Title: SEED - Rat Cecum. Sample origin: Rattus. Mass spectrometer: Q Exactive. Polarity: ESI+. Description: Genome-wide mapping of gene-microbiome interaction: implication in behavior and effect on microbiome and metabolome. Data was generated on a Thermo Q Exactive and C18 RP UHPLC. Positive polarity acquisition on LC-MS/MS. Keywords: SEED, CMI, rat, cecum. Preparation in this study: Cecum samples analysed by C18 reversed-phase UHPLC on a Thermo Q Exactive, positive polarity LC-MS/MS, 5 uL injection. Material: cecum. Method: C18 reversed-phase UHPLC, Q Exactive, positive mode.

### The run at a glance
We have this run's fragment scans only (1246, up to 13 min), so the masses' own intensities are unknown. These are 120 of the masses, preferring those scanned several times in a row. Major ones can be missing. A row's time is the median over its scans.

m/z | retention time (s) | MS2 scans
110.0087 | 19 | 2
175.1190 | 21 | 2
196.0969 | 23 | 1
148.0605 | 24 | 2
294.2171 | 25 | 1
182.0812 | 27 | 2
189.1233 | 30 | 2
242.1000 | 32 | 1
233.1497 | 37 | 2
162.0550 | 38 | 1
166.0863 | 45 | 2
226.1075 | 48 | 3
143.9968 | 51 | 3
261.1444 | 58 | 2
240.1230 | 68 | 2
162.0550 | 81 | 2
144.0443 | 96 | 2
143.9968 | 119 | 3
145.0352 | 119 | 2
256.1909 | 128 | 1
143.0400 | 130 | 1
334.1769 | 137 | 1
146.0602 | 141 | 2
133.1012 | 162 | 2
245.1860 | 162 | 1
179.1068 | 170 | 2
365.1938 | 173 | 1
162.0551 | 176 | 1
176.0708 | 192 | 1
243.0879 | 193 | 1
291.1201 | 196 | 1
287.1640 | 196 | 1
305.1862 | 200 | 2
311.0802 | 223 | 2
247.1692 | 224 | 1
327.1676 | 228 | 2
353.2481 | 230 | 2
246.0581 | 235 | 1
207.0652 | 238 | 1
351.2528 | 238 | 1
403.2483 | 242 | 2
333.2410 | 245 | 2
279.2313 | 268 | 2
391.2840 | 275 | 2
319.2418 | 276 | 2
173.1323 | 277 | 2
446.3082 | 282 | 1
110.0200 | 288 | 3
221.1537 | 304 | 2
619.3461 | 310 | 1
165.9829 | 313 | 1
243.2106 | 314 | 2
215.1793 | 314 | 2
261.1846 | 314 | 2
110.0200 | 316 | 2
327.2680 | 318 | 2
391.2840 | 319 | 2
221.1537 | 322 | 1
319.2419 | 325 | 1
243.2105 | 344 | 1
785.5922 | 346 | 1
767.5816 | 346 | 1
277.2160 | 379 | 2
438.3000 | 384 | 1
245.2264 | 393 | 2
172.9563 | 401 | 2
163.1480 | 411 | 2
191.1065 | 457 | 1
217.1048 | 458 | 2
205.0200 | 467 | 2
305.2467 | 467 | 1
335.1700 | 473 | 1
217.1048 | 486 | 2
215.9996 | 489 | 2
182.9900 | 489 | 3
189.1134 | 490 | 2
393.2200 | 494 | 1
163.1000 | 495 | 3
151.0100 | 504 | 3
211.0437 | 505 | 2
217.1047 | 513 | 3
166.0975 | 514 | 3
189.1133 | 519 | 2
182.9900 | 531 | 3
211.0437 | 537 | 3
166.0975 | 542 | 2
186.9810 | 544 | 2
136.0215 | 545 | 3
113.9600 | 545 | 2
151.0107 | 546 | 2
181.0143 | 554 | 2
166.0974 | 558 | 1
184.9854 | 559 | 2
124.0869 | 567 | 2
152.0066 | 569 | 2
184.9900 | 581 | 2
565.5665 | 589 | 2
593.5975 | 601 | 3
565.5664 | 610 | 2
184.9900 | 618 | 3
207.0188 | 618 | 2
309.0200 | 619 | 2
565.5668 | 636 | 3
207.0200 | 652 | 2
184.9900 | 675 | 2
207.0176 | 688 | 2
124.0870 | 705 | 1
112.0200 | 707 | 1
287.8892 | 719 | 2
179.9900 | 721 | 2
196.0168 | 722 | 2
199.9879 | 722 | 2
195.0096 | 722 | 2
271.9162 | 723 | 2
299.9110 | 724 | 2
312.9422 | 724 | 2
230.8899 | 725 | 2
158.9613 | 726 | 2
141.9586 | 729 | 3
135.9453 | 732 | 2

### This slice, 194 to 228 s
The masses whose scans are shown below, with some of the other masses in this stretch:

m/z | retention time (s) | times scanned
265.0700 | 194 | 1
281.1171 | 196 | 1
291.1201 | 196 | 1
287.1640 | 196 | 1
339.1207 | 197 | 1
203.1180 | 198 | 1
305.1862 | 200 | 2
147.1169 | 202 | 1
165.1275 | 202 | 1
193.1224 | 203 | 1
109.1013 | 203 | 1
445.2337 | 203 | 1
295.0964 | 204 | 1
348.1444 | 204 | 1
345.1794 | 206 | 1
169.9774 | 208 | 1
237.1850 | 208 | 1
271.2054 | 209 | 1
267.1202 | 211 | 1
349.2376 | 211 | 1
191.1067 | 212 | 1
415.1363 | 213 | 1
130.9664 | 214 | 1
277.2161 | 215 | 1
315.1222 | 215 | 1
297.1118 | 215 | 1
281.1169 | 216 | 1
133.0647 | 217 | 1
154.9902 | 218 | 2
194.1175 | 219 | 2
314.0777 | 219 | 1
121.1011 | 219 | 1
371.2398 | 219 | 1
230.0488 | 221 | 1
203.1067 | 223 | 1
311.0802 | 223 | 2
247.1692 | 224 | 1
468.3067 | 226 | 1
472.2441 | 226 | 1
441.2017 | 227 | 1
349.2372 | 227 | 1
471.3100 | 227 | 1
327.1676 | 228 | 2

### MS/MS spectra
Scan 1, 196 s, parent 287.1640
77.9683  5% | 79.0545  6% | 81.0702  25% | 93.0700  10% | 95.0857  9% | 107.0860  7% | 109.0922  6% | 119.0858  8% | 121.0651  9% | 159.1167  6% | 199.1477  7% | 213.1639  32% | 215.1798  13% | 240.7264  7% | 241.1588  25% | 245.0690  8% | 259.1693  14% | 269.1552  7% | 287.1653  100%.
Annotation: The ion is C18H23O3+.
Peaks: m/z 79.0545 C6H7+; m/z 81.0702 C6H9+; m/z 93.0700 C7H9+; m/z 95.0857 C7H11+; m/z 107.0860 C8H11+; m/z 119.0858 C9H11+; m/z 121.0651 C8H9O+; m/z 159.1167 C12H15+; m/z 199.1477 C15H19+; m/z 213.1639 C16H21+; m/z 215.1798 C16H23+; m/z 241.1588 C17H21O+; m/z 259.1693 C17H23O2+; m/z 287.1653 C18H23O3+ precursor

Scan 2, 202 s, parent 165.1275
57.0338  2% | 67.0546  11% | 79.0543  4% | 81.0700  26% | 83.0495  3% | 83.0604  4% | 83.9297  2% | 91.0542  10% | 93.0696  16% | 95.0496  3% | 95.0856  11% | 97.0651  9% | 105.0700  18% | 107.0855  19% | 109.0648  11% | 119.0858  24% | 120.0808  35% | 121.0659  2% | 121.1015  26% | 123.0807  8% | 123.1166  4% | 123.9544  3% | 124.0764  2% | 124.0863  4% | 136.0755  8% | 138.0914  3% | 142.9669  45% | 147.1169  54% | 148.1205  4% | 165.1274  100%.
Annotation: Mass differences fit H2O to 147.1169, C2H6O to 119.0858, C4H8 to 109.0648, C5H8 to 97.0651. Fragments with one fitting formula: 147.1169 C11H15+, 123.1166 C9H15+, 123.0807 C8H11O+, 121.1015 C9H13+, 120.0808 C8H10N+, 119.0858 C9H11+, 109.0648 C7H9O+, 107.0855 C8H11+, 105.0700 C8H9+, 97.0651 C6H9O+, 95.0856 C7H11+, 93.0696 C7H9+, 91.0542 C7H7+, 83.0495 C5H7O+, 81.0700 C6H9+, 79.0543 C6H7+, 67.0546 C5H7+. Possible markers: 120.0808 (phenylalanine immonium), 91.0542 (benzyl or tropylium).

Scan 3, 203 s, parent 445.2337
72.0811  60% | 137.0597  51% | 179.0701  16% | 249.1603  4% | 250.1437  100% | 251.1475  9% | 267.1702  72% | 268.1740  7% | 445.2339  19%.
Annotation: Tentatively JBIR-94, COc1cc(CCC(=O)NCCCCNC(=O)CCc2ccc(O)c(OC)c2)ccc1O (C24H32N2O6, [M+H]+).
Peaks: m/z 72.0811 C4H10N+; m/z 137.0597 C8H9O2+; m/z 179.0701 C10H11O3+; m/z 249.1603 C14H21N2O2+; m/z 250.1437 C14H20NO3+; m/z 267.1702 C14H23N2O3+; m/z 445.2339 C24H33N2O6+ precursor
Structure candidates for C24H32N2O6 [M+H]+, most likely first: JBIR-94, COc1cc(CCC(=O)NCCCCNC(=O)CCc2ccc(O)c(OC)c2)ccc1O, p=0.70; not listed, p=0.30

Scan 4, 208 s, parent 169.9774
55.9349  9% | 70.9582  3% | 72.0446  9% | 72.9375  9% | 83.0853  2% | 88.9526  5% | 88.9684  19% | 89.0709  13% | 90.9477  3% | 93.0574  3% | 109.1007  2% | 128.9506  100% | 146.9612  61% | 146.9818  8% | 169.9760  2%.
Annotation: Likely inorganic or metal-containing ion.

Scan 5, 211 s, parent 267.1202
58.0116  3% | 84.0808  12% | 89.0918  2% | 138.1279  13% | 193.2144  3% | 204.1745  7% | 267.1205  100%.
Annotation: Fragments with one fitting formula: 84.0808 C5H10N+. Possible markers: 84.0808 (lysine or pipecolate immonium).

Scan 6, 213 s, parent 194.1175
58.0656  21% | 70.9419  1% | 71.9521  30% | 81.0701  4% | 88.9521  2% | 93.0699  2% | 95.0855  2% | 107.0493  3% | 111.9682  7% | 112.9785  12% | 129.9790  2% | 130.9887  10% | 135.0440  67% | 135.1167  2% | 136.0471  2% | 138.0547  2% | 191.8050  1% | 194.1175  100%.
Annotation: Likely formula C11H16NO2 ([M]+, ion C11H16NO2+).
Peaks: m/z 58.0656 C3H8N+; m/z 81.0701 C6H9+; m/z 107.0493 C7H7O+; m/z 135.0440 C8H7O2+; m/z 194.1175 C11H16NO2+ precursor
Structure candidates for C11H16NO2 [M]+, most likely first: (4-carboxyphenyl)methyl-trimethylazanium, C[N+](C)(C)Cc1ccc(C(=O)O)cc1, p=0.48; (3-carboxyphenyl)methyl-trimethylazanium, C[N+](C)(C)Cc1cccc(C(=O)O)c1, p=0.03; not listed, p=0.49

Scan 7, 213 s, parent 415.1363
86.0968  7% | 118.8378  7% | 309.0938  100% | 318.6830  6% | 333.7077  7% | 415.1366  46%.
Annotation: Ion formula probably C20H24NaO8+.
Peaks: m/z 309.0938 C13H18NaO7+; m/z 415.1366 C20H24NaO8+ precursor

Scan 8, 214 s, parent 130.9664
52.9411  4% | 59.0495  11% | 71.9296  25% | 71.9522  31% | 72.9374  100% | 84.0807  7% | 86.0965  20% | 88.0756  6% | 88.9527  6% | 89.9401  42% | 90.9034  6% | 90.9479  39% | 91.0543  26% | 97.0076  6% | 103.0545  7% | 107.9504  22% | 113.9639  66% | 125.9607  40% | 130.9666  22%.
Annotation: Likely inorganic or metal-containing ion.

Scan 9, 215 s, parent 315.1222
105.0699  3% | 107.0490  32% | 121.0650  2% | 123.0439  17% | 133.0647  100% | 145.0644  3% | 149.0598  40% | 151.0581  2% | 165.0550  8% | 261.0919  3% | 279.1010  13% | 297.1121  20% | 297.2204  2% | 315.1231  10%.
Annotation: Likely formula C18H18O5 ([M+H]+, ion C18H19O5+).
Peaks: m/z 107.0490 C7H7O+; m/z 123.0439 C7H7O2+; m/z 133.0647 C9H9O+; m/z 149.0598 C9H9O2+; m/z 165.0550 C9H9O3+; m/z 279.1010 C18H15O3+; m/z 297.1121 C18H17O4+; m/z 315.1231 C18H19O5+ precursor
Structure candidates for C18H18O5 [M+H]+, most likely first: 5-Hydroxyenterolactone, O=C1OCC(Cc2cccc(O)c2)C1Cc1cc(O)cc(O)c1, p=0.26; 4'-Hydroxyenterolactone, O=C1OCC(Cc2ccc(O)c(O)c2)C1Cc1cccc(O)c1, p=0.10; 4-Hydroxyenterolactone, O=C1OCC(Cc2cccc(O)c2)C1Cc1ccc(O)c(O)c1, p=0.08; 6'-Hydroxyenterolactone, O=C1OCC(Cc2cc(O)ccc2O)C1Cc1cccc(O)c1, p=0.04; 6-Hydroxyenterolactone, O=C1OCC(Cc2cccc(O)c2)C1Cc1cc(O)ccc1O, p=0.04; not listed, p=0.48

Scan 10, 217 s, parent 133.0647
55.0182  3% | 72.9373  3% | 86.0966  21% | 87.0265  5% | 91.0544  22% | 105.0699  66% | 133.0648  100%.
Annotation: Mass differences fit CO to 105.0699, C2H2O to 91.0544. Fragments with one fitting formula: 105.0699 C8H9+, 91.0544 C7H7+, 86.0966 C5H12N+. Possible markers: 91.0544 (benzyl or tropylium), 86.0966 (leucine or isoleucine immonium).

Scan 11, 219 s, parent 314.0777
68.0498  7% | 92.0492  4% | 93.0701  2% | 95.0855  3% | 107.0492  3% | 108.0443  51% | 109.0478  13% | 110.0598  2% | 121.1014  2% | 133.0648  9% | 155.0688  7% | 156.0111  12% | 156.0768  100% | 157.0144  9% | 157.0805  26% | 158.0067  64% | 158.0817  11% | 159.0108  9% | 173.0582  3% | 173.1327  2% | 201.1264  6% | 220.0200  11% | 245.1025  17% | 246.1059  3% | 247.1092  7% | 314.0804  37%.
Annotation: Fragments with one fitting formula: 156.0768 C6H10N3O2+, 108.0443 C6H6NO+, 68.0498 C4H6N+.

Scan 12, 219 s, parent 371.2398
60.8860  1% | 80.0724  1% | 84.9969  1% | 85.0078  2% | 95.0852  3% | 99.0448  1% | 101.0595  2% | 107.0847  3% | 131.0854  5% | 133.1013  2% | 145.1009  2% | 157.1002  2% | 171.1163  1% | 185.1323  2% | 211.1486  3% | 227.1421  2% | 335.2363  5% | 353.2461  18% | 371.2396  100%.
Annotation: Fragments with one fitting formula: 171.1163 C13H15+, 145.1009 C11H13+, 133.1013 C10H13+, 131.0854 C10H11+, 107.0847 C8H11+, 101.0595 C5H9O2+, 99.0448 C5H7O2+, 95.0852 C7H11+.

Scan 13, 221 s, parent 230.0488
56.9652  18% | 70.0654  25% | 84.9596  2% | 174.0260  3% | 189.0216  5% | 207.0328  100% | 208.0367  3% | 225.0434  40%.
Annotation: Likely siloxane background ion.

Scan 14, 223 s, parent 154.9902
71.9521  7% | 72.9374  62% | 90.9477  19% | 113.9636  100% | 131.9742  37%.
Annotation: Likely inorganic or metal-containing ion.

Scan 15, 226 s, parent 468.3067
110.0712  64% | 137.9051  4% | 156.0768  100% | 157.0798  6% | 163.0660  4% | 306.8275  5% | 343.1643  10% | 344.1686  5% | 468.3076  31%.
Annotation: The ion is C24H42N3O6+. A better scan would help confirm this.
Peaks: m/z 110.0712 C5H8N3+; m/z 156.0768 C6H10N3O2+; m/z 468.3076 C24H42N3O6+ precursor

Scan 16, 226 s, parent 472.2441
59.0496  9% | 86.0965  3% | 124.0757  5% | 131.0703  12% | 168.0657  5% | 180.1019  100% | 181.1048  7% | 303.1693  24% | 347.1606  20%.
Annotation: Fragments with one fitting formula: 168.0657 C8H10NO3+, 131.0703 C6H11O3+, 59.0496 C3H7O+. Formula candidates: C25H34N3O6+, score 0.49.

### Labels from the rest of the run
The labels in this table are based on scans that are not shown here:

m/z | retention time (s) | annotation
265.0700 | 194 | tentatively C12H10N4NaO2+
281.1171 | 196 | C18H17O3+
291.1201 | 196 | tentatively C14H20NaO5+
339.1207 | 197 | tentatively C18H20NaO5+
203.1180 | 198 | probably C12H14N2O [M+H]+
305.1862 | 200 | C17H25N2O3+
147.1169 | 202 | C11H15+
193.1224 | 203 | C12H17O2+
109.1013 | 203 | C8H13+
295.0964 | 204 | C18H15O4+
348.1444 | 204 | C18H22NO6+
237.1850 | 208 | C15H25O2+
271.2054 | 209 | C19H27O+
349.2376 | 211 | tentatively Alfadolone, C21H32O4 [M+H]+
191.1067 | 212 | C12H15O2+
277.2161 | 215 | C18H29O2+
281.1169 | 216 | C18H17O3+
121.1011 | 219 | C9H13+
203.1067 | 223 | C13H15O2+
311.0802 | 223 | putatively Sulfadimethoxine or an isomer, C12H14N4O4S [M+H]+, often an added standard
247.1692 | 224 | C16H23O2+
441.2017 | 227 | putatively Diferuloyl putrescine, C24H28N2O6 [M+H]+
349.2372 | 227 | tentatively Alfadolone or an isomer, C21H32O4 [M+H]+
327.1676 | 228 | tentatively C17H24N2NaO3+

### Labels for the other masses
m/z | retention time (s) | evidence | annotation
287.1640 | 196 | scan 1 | C18H23O3+
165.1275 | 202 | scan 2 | unlabelled
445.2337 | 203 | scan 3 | tentatively JBIR-94, C24H32N2O6 [M+H]+
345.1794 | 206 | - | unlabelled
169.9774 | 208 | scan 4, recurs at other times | probably an inorganic or metal-containing ion (perhaps background, or a peak's tail)
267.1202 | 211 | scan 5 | unlabelled
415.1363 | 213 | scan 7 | tentatively C20H24NaO8+
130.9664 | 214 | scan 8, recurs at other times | probably an inorganic or metal-containing ion (perhaps background, or a peak's tail)
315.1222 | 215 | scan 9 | probably C18H18O5 [M+H]+
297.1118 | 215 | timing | probably [M+H-H2O]+ of the molecule that gives 315.1222 (C18H18O5)
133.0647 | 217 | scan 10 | unlabelled
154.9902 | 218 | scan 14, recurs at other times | probably an inorganic or metal-containing ion (perhaps background, or a peak's tail)
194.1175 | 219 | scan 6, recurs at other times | probably C11H16NO2 [M]+ (perhaps background, or a peak's tail)
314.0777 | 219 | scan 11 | unlabelled
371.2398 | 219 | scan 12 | unlabelled
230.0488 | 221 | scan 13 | probably a siloxane background ion
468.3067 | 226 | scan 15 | probably C24H42N3O6+
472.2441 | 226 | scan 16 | unlabelled
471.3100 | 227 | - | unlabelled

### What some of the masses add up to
- At 215 s, 2 masses probably come from one molecule, C18H18O5: 315.1222 [M+H]+ and 297.1118 [M+H-H2O]+.